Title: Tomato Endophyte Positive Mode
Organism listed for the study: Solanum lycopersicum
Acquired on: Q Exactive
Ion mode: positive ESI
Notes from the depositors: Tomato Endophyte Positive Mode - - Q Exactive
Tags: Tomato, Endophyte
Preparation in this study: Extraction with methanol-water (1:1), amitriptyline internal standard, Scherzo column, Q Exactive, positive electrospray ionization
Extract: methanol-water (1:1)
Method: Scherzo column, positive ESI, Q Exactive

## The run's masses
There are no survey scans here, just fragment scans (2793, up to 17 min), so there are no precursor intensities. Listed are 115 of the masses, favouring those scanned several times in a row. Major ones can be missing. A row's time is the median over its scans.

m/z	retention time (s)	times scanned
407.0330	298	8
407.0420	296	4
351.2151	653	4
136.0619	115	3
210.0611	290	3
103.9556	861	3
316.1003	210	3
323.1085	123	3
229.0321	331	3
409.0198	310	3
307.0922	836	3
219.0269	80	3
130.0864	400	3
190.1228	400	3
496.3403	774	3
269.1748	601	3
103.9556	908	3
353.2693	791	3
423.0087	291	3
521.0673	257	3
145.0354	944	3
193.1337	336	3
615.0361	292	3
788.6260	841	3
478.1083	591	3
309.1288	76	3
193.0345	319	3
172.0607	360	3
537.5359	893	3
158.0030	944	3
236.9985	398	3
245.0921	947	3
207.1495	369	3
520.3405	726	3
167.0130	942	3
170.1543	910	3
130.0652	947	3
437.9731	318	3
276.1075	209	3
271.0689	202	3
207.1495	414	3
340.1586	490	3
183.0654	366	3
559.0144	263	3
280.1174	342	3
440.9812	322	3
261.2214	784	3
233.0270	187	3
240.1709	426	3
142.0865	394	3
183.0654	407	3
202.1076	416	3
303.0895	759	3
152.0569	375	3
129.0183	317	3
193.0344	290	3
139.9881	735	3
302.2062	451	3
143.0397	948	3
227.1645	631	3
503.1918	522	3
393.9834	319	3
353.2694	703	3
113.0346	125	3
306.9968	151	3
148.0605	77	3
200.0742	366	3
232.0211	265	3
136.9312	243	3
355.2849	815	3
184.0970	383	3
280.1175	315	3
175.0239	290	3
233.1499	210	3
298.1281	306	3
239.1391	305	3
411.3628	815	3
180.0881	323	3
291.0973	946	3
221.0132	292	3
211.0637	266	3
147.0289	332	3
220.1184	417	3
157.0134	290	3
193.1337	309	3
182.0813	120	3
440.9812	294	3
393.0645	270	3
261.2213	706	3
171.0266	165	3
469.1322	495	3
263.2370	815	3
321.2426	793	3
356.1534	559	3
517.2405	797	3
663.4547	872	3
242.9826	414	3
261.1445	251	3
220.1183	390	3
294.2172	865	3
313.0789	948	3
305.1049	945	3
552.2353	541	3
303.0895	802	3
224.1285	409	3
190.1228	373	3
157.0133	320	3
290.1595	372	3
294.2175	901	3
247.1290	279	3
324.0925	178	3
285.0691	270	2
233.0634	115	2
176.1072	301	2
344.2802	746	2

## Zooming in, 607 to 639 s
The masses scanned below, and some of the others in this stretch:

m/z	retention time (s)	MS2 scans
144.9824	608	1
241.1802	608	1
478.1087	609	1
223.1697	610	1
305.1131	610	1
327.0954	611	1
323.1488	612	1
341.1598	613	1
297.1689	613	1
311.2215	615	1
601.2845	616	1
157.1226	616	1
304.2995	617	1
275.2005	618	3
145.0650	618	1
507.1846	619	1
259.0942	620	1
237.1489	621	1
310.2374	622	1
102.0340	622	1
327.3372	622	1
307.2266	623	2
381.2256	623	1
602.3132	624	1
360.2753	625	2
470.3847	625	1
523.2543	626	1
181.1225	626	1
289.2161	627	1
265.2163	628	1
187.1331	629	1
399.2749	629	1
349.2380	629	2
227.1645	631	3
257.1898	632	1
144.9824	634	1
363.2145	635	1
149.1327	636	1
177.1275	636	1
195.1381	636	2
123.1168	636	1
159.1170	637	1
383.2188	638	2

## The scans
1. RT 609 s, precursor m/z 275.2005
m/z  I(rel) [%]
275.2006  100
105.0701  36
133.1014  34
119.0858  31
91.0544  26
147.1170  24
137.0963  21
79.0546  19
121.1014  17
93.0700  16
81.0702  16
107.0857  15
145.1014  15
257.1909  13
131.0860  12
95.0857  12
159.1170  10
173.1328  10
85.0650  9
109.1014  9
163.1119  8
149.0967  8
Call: Composition C18H27O2+; not identified further. Class: Fatty Acyls.
Fragment ions: 275.2006 precursor; 257.1909 C18H25O+ (loss of H2O); 173.1328 C13H17+; 163.1119 C11H15O+; 159.1170 C12H15+; 149.0967 C10H13O+; 147.1170 C11H15+; 145.1014 C11H13+; 137.0963 C9H13O+; 133.1014 C10H13+; 131.0860 C10H11+; 121.1014 C9H13+; 119.0858 C9H11+; 109.1014 C8H13+; 107.0857 C8H11+; 105.0701 C8H9+; 95.0857 C7H11+; 93.0700 C7H9+; 91.0544 C7H7+; 85.0650 C5H9O+; 81.0702 C6H9+; 79.0546 C6H7+

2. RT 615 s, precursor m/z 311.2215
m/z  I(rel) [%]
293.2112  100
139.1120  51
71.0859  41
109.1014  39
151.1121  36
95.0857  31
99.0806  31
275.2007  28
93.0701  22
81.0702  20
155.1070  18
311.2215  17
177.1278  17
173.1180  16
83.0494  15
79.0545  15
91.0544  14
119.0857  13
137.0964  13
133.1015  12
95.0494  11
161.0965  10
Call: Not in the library, but it fragments like FA 18:2;O offset by +13.9793 = +O -H2. Likely C18H30O4, observed as [M+H]+. The formula is firmer than the structure.
Fragment ions: 311.2215 precursor; 293.2112 C18H29O3+ (loss of H2O); 275.2007 C18H27O2+ (loss of 2 H2O); 177.1278 C12H17O+; 161.0965 C11H13O+; 151.1121 C10H15O+; 137.0964 C9H13O+; 133.1015 C10H13+; 119.0857 C9H11+; 109.1014 C8H13+; 99.0806 C6H11O+; 95.0857 C7H11+; 95.0494 C6H7O+; 93.0701 C7H9+; 91.0544 C7H7+; 83.0494 C5H7O+; 81.0702 C6H9+; 79.0545 C6H7+; 71.0859 C5H11+

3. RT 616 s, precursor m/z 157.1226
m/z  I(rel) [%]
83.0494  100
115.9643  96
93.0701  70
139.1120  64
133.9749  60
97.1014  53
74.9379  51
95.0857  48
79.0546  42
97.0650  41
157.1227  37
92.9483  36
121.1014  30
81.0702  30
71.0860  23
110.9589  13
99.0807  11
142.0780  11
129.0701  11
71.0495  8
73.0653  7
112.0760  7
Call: Likely formula C9H16O2 ([M+H]+, ion C9H17O2+).
Fragment ions: 157.1227 precursor; 139.1120 C9H15O+ (loss of H2O); 121.1014 C9H13+ (loss of 2 H2O); 99.0807 C6H11O+ (loss of C3H6O); 97.1014 C7H13+ (loss of C2H4O2); 97.0650 C6H9O+ (loss of C3H8O); 95.0857 C7H11+ (loss of C2H6O2); 93.0701 C7H9+; 83.0494 C5H7O+ (loss of C4H10O); 81.0702 C6H9+ (loss of C3H8O2); 79.0546 C6H7+; 73.0653 C4H9O+ (loss of C5H8O); 71.0860 C5H11+ (loss of C4H6O2); 71.0495 C4H7O+ (loss of C5H10O)

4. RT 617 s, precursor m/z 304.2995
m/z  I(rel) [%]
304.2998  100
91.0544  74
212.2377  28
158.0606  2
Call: [M]+ of C21H38N: Benzododecinium, CCCCCCCCCCCC[N+](C)(C)Cc1ccccc1, or an isomer much like it. Class: Benzene and substituted derivatives.
Fragment ions: 304.2998 precursor; 212.2377 C14H30N+ (loss of C7H8); 91.0544 C7H7+

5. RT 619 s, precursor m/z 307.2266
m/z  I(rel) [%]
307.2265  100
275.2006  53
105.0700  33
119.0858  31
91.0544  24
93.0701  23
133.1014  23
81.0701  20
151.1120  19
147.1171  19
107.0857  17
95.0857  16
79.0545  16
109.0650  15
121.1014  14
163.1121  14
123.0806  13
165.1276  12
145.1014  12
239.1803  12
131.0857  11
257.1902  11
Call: Composition C19H31O3+; not identified further.
Fragment ions: 307.2265 precursor; 275.2006 C18H27O2+ (loss of CH4O); 257.1902 C18H25O+; 239.1803 C18H23+; 165.1276 C11H17O+; 163.1121 C11H15O+; 151.1120 C10H15O+; 147.1171 C11H15+; 145.1014 C11H13+; 133.1014 C10H13+; 131.0857 C10H11+; 123.0806 C8H11O+; 121.1014 C9H13+; 119.0858 C9H11+; 109.0650 C7H9O+; 107.0857 C8H11+; 105.0700 C8H9+; 95.0857 C7H11+; 93.0701 C7H9+; 91.0544 C7H7+; 81.0701 C6H9+; 79.0545 C6H7+

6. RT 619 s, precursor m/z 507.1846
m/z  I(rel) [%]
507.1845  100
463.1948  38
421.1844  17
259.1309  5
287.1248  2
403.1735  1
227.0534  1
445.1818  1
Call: Likely formula C23H32O11 ([M+Na]+, ion C23H32NaO11+).
Fragment ions: 507.1845 precursor; 463.1948 C22H32NaO9+ (loss of CO2); 421.1844 C20H30NaO8+ (loss of C3H2O3); 287.1248 C15H20NaO4+; 259.1309 C14H20NaO3+

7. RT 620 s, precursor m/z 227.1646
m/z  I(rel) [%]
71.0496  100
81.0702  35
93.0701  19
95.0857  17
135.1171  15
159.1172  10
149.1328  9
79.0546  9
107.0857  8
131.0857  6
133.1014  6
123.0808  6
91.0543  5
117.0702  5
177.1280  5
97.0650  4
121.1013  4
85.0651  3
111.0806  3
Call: Composition C13H23O3+; not identified further.
Fragment ions: 177.1280 C12H17O+; 159.1172 C12H15+; 149.1328 C11H17+ (loss of C2H6O3); 135.1171 C10H15+ (loss of C3H8O3); 133.1014 C10H13+; 131.0857 C10H11+; 123.0808 C8H11O+; 121.1013 C9H13+; 117.0702 C9H9+; 107.0857 C8H11+; 97.0650 C6H9O+; 95.0857 C7H11+; 93.0701 C7H9+; 91.0543 C7H7+; 81.0702 C6H9+; 79.0546 C6H7+; 71.0496 C4H7O+

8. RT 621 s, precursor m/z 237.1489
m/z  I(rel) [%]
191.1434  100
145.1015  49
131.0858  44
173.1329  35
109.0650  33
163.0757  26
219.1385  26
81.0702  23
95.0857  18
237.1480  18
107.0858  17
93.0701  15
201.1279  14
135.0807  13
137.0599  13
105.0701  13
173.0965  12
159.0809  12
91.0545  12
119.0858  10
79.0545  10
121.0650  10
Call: Level 3: related to the [M+H]+ ion of Damsin, C=C1C(=O)OC2C1CCC(C)C1CCC(=O)C12C, with -C (-12.0000 Da). Formula C14H20O3, [M+H]+. The scaffold is a hypothesis.
Fragment ions: 237.1480 precursor; 219.1385 C14H19O2+ (loss of H2O); 201.1279 C14H17O+ (loss of 2 H2O); 191.1434 C13H19O+ (loss of CH2O2); 173.1329 C13H17+ (loss of CH2O2 + H2O); 173.0965 C12H13O+; 163.0757 C10H11O2+ (loss of C4H10O); 159.0809 C11H11O+; 145.1015 C11H13+ (loss of C3H8O3); 135.0807 C9H11O+; 131.0858 C10H11+; 121.0650 C8H9O+; 119.0858 C9H11+; 109.0650 C7H9O+; 107.0858 C8H11+; 105.0701 C8H9+; 95.0857 C7H11+; 93.0701 C7H9+; 91.0545 C7H7+; 81.0702 C6H9+; 79.0545 C6H7+

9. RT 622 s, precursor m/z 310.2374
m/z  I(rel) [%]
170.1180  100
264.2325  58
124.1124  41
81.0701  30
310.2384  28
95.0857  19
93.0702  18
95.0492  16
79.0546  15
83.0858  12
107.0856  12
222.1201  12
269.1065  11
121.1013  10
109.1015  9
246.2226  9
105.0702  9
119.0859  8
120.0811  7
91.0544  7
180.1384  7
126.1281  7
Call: Composition C18H32NO3+; not identified further.
Fragment ions: 310.2384 precursor; 264.2325 C17H30NO+ (loss of CH2O2); 246.2226 C17H28N+ (loss of CH2O2 + H2O); 180.1384 C11H18NO+; 170.1180 C9H16NO2+; 126.1281 C8H16N+; 124.1124 C8H14N+; 121.1013 C9H13+; 120.0811 C8H10N+; 119.0859 C9H11+; 109.1015 C8H13+; 107.0856 C8H11+; 105.0702 C8H9+; 95.0857 C7H11+; 95.0492 C6H7O+; 93.0702 C7H9+; 91.0544 C7H7+; 83.0858 C6H11+; 81.0701 C6H9+; 79.0546 C6H7+

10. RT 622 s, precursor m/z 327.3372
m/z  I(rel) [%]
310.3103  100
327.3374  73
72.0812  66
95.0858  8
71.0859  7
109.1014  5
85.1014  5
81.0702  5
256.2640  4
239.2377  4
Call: palmitoylputrescine, C20H42N2O, [M+H]+, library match (level 2). SMILES CCCCCCCCCCCCCCCC(=O)NCCCCN Chain isomers are possible.
Fragment ions: 327.3374 precursor; 310.3103 C20H40NO+ (loss of NH3); 256.2640 C16H34NO+ (loss of C4H9N); 239.2377 C16H31O+ (loss of C4H12N2); 109.1014 C8H13+; 95.0858 C7H11+; 85.1014 C6H13+; 81.0702 C6H9+; 72.0812 C4H10N+; 71.0859 C5H11+

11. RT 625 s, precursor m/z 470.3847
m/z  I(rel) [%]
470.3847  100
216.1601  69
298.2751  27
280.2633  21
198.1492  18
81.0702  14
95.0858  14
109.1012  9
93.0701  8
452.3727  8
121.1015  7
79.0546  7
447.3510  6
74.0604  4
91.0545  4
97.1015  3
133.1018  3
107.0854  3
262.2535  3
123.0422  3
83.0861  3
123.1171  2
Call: Tentative composition C27H52NO5+.
Fragment ions: 470.3847 precursor; 452.3727 C27H50NO4+ (loss of H2O); 298.2751 C18H36NO2+; 280.2633 C18H34NO+; 262.2535 C18H32N+; 216.1601 C11H22NO3+; 198.1492 C11H20NO2+; 133.1018 C10H13+; 121.1015 C9H13+; 109.1012 C8H13+; 107.0854 C8H11+; 97.1015 C7H13+; 95.0858 C7H11+; 93.0701 C7H9+; 91.0545 C7H7+; 81.0702 C6H9+; 79.0546 C6H7+; 74.0604 C3H8NO+

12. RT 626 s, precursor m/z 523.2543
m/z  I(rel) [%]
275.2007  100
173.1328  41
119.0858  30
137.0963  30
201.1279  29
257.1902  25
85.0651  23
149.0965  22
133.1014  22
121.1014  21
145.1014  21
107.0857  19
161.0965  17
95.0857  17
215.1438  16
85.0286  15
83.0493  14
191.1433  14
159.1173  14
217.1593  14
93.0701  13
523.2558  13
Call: Composition C27H39O10+; not identified further.
Fragment ions: 523.2558 precursor; 275.2007 C18H27O2+; 257.1902 C18H25O+; 217.1593 C15H21O+; 215.1438 C15H19O+; 201.1279 C14H17O+; 191.1433 C13H19O+; 173.1328 C13H17+; 161.0965 C11H13O+; 159.1173 C12H15+; 149.0965 C10H13O+; 145.1014 C11H13+; 137.0963 C9H13O+; 133.1014 C10H13+; 121.1014 C9H13+; 119.0858 C9H11+; 107.0857 C8H11+; 95.0857 C7H11+; 93.0701 C7H9+; 85.0651 C5H9O+; 85.0286 C4H5O2+; 83.0493 C5H7O+

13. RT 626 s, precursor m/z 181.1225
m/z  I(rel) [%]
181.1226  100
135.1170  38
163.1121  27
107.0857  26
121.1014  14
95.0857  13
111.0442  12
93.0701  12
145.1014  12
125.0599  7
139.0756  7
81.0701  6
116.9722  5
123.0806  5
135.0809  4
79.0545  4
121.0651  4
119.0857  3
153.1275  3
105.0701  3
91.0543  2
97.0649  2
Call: Dihydroactinidiolide, C11H16O2, [M+H]+, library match (level 2). SMILES C12=CC(=O)OC1(C)CCCC2(C)C.
Fragment ions: 181.1226 precursor; 163.1121 C11H15O+ (loss of H2O); 153.1275 C10H17O+ (loss of CO); 145.1014 C11H13+ (loss of 2 H2O); 139.0756 C8H11O2+ (loss of C3H6); 135.1170 C10H15+ (loss of CH2O2); 125.0599 C7H9O2+ (loss of C4H8); 123.0806 C8H11O+ (loss of C3H6O); 121.1014 C9H13+ (loss of C2H4O2); 121.0651 C8H9O+ (loss of C3H8O); 119.0857 C9H11+ (loss of C2H6O2); 111.0442 C6H7O2+ (loss of C5H10); 107.0857 C8H11+ (loss of C3H6O2); 105.0701 C8H9+ (loss of C3H8O2); 97.0649 C6H9O+ (loss of C5H8O); 95.0857 C7H11+ (loss of C4H6O2); 93.0701 C7H9+ (loss of C4H8O2); 91.0543 C7H7+ (loss of C4H10O2); 81.0701 C6H9+; 79.0545 C6H7+

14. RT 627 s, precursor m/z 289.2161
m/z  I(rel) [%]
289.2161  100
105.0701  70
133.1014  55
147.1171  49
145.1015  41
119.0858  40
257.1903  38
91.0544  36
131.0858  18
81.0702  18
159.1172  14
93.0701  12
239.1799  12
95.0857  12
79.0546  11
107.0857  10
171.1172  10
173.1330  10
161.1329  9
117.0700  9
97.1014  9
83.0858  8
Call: Composition C19H29O2+; not identified further.
Fragment ions: 289.2161 precursor; 257.1903 C18H25O+ (loss of CH4O); 239.1799 C18H23+; 173.1330 C13H17+; 171.1172 C13H15+; 161.1329 C12H17+; 159.1172 C12H15+; 147.1171 C11H15+; 145.1015 C11H13+; 133.1014 C10H13+; 131.0858 C10H11+; 119.0858 C9H11+; 117.0700 C9H9+; 107.0857 C8H11+; 105.0701 C8H9+; 97.1014 C7H13+; 95.0857 C7H11+; 93.0701 C7H9+; 91.0544 C7H7+; 83.0858 C6H11+; 81.0702 C6H9+; 79.0546 C6H7+

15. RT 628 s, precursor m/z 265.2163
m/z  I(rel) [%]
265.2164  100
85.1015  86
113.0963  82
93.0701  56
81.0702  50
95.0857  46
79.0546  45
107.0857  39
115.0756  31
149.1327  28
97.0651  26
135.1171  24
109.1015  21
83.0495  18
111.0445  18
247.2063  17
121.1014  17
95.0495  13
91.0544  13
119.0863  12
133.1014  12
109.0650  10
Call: Composition C17H29O2+; not identified further.
Fragment ions: 265.2164 precursor; 247.2063 C17H27O+ (loss of H2O); 149.1327 C11H17+; 135.1171 C10H15+; 133.1014 C10H13+; 121.1014 C9H13+; 119.0863 C9H11+; 115.0756 C6H11O2+; 113.0963 C7H13O+; 111.0445 C6H7O2+; 109.1015 C8H13+; 109.0650 C7H9O+; 107.0857 C8H11+; 97.0651 C6H9O+; 95.0857 C7H11+; 95.0495 C6H7O+; 93.0701 C7H9+; 91.0544 C7H7+; 85.1015 C6H13+; 83.0495 C5H7O+; 81.0702 C6H9+; 79.0546 C6H7+

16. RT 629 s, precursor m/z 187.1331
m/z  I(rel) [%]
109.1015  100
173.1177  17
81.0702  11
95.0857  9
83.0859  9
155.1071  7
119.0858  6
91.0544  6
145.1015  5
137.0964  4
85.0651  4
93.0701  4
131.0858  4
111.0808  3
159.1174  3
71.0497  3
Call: Likely formula C10H18O3 ([M+H]+, ion C10H19O3+). Class: Fatty Acyls.
Fragment ions: 173.1177 C9H17O3+ (loss of CH2); 155.1071 C9H15O2+ (loss of CH4O); 119.0858 C9H11+; 109.1015 C8H13+ (loss of C2H6O3); 95.0857 C7H11+ (loss of C3H8O3); 91.0544 C7H7+; 83.0859 C6H11+; 81.0702 C6H9+
Chance of each structure for C10H18O3 [M+H]+: 0.29 Methyl 9-oxononanoate, COC(=O)CCCCCCCC=O; 0.71 not listed

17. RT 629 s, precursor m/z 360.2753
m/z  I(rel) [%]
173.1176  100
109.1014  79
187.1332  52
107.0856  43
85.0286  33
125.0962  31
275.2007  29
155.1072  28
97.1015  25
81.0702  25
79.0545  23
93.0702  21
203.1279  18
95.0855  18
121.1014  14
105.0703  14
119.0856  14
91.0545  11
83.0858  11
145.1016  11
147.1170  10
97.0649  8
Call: Likely formula C19H34O5 ([M+NH4]+, ion C19H38NO5+). Class: Fatty Acyls.
Fragment ions: 275.2007 C18H27O2+; 203.1279 C10H19O4+; 187.1332 C10H19O3+; 173.1176 C9H17O3+; 155.1072 C9H15O2+; 147.1170 C11H15+; 145.1016 C11H13+; 125.0962 C8H13O+; 121.1014 C9H13+; 119.0856 C9H11+; 109.1014 C8H13+; 107.0856 C8H11+; 105.0703 C8H9+; 97.1015 C7H13+; 97.0649 C6H9O+; 95.0855 C7H11+; 93.0702 C7H9+; 91.0545 C7H7+; 85.0286 C4H5O2+; 83.0858 C6H11+; 81.0702 C6H9+; 79.0545 C6H7+

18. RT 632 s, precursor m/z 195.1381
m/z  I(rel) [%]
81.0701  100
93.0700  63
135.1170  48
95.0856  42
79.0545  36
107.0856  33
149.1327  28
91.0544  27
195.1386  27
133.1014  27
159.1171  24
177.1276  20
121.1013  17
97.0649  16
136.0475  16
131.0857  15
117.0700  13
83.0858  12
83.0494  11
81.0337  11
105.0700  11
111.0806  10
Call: Composition C12H19O2+; not identified further.
Fragment ions: 195.1386 precursor; 177.1276 C12H17O+ (loss of H2O); 159.1171 C12H15+ (loss of 2 H2O); 149.1327 C11H17+ (loss of CH2O2); 135.1170 C10H15+ (loss of C2H4O2); 133.1014 C10H13+ (loss of C2H6O2); 131.0857 C10H11+; 121.1013 C9H13+ (loss of C3H6O2); 117.0700 C9H9+; 111.0806 C7H11O+ (loss of C5H8O); 107.0856 C8H11+ (loss of C4H8O2); 105.0700 C8H9+ (loss of C4H10O2); 97.0649 C6H9O+ (loss of C6H10O); 95.0856 C7H11+; 93.0700 C7H9+; 91.0544 C7H7+; 83.0858 C6H11+; 83.0494 C5H7O+; 81.0701 C6H9+; 81.0337 C5H5O+; 79.0545 C6H7+

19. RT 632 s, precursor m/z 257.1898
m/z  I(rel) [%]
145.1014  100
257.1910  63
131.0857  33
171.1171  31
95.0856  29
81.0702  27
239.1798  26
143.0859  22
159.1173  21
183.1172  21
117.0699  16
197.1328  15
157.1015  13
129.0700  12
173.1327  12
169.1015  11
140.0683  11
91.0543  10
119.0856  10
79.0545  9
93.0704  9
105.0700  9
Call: Composition C18H25O+; not identified further.
Fragment ions: 257.1910 precursor; 239.1798 C18H23+ (loss of H2O); 197.1328 C15H17+ (loss of C3H8O); 183.1172 C14H15+ (loss of C4H10O); 173.1327 C13H17+ (loss of C5H8O); 171.1171 C13H15+ (loss of C5H10O); 169.1015 C13H13+ (loss of C5H12O); 159.1173 C12H15+ (loss of C6H10O); 157.1015 C12H13+; 145.1014 C11H13+; 143.0859 C11H11+; 131.0857 C10H11+; 129.0700 C10H9+; 119.0856 C9H11+; 117.0699 C9H9+; 105.0700 C8H9+; 95.0856 C7H11+; 93.0704 C7H9+; 91.0543 C7H7+; 81.0702 C6H9+; 79.0545 C6H7+

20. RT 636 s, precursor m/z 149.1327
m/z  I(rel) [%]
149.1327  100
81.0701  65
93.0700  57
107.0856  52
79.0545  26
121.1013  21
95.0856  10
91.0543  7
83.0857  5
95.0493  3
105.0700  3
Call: Composition C11H17+; not identified further.
Fragment ions: 149.1327 precursor; 121.1013 C9H13+ (loss of C2H4); 107.0856 C8H11+ (loss of C3H6); 105.0700 C8H9+ (loss of C3H8); 95.0856 C7H11+ (loss of C4H6); 93.0700 C7H9+ (loss of C4H8); 91.0543 C7H7+ (loss of C4H10); 83.0857 C6H11+ (loss of C5H6); 81.0701 C6H9+ (loss of C5H8); 79.0545 C6H7+ (loss of C5H10)

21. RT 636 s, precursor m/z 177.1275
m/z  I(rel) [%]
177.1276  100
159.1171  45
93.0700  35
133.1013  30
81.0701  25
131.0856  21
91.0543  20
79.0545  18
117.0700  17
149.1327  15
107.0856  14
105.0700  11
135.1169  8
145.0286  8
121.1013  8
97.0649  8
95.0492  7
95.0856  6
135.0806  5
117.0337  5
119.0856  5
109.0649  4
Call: Composition C12H17O+; not identified further.
Fragment ions: 177.1276 precursor; 159.1171 C12H15+ (loss of H2O); 149.1327 C11H17+ (loss of CO); 135.1169 C10H15+ (loss of C2H2O); 135.0806 C9H11O+ (loss of C3H6); 133.1013 C10H13+ (loss of C2H4O); 131.0856 C10H11+ (loss of C2H6O); 121.1013 C9H13+ (loss of C3H4O); 119.0856 C9H11+ (loss of C3H6O); 117.0700 C9H9+ (loss of C3H8O); 109.0649 C7H9O+ (loss of C5H8); 107.0856 C8H11+ (loss of C4H6O); 105.0700 C8H9+ (loss of C4H8O); 97.0649 C6H9O+ (loss of C6H8); 95.0856 C7H11+ (loss of C5H6O); 95.0492 C6H7O+ (loss of C6H10); 93.0700 C7H9+ (loss of C5H8O); 91.0543 C7H7+ (loss of C5H10O); 81.0701 C6H9+ (loss of C6H8O); 79.0545 C6H7+ (loss of C6H10O)

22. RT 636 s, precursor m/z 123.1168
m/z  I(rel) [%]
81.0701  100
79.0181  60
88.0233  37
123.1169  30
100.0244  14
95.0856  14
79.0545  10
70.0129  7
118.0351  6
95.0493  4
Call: Composition C9H15+; not identified further.
Fragment ions: 123.1169 precursor; 95.0856 C7H11+ (loss of C2H4); 81.0701 C6H9+ (loss of C3H6); 79.0545 C6H7+ (loss of C3H8)

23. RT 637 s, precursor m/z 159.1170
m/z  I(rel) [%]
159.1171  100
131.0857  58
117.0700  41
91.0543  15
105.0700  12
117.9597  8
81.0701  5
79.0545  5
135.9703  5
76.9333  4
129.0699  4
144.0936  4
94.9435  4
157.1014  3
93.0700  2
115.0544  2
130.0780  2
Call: Composition C12H15+; not identified further. May be an in-source fragment.
Fragment ions: 159.1171 precursor; 131.0857 C10H11+ (loss of C2H4); 129.0699 C10H9+ (loss of C2H6); 117.0700 C9H9+ (loss of C3H6); 105.0700 C8H9+ (loss of C4H6); 93.0700 C7H9+ (loss of C5H6); 91.0543 C7H7+ (loss of C5H8); 81.0701 C6H9+ (loss of C6H6); 79.0545 C6H7+ (loss of C6H8)

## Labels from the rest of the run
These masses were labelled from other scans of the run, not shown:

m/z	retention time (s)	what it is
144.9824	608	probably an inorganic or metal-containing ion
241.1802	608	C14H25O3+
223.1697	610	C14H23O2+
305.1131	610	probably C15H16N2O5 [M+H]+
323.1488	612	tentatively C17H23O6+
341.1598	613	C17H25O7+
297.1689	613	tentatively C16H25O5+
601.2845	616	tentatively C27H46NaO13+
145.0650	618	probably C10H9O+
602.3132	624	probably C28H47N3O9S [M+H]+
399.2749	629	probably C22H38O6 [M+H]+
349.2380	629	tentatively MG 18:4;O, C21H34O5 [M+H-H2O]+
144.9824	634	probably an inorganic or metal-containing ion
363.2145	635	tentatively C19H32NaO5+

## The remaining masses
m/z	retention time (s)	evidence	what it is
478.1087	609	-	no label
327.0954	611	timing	probably [M+Na]+ of the molecule that gives 305.1131 (C15H16N2O5)
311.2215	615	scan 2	probably C18H30O4 [M+H]+
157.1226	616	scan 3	probably C9H16O2 [M+H]+
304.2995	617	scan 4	Benzododecinium or an isomer, C21H38N [M]+, usually a lab contaminant
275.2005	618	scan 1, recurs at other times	C18H27O2+ (perhaps background, or a peak's tail)
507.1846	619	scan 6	probably C23H32O11 [M+Na]+
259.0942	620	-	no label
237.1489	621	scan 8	probably C14H20O3 [M+H]+
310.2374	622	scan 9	C18H32NO3+
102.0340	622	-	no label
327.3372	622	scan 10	putatively palmitoylputrescine or an isomer, C20H42N2O [M+H]+
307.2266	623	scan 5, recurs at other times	C19H31O3+ (perhaps background, or a peak's tail)
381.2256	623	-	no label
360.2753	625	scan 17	probably C19H34O5 [M+NH4]+
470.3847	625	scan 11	tentatively C27H52NO5+
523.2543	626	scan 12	C27H39O10+
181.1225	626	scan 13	putatively Dihydroactinidiolide, C11H16O2 [M+H]+
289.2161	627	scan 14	C19H29O2+
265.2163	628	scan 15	C17H29O2+
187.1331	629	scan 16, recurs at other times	probably C10H18O3 [M+H]+ (perhaps background, or a peak's tail)
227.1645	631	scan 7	C13H23O3+
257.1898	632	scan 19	C18H25O+
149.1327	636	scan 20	C11H17+
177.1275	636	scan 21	C12H17O+
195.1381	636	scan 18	C12H19O2+
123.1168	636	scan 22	C9H15+
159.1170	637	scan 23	C12H15+
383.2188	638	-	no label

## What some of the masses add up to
- At 610 s, 2 masses probably come from one molecule, C15H16N2O5: 305.1131 [M+H]+ and 327.0954 [M+Na]+.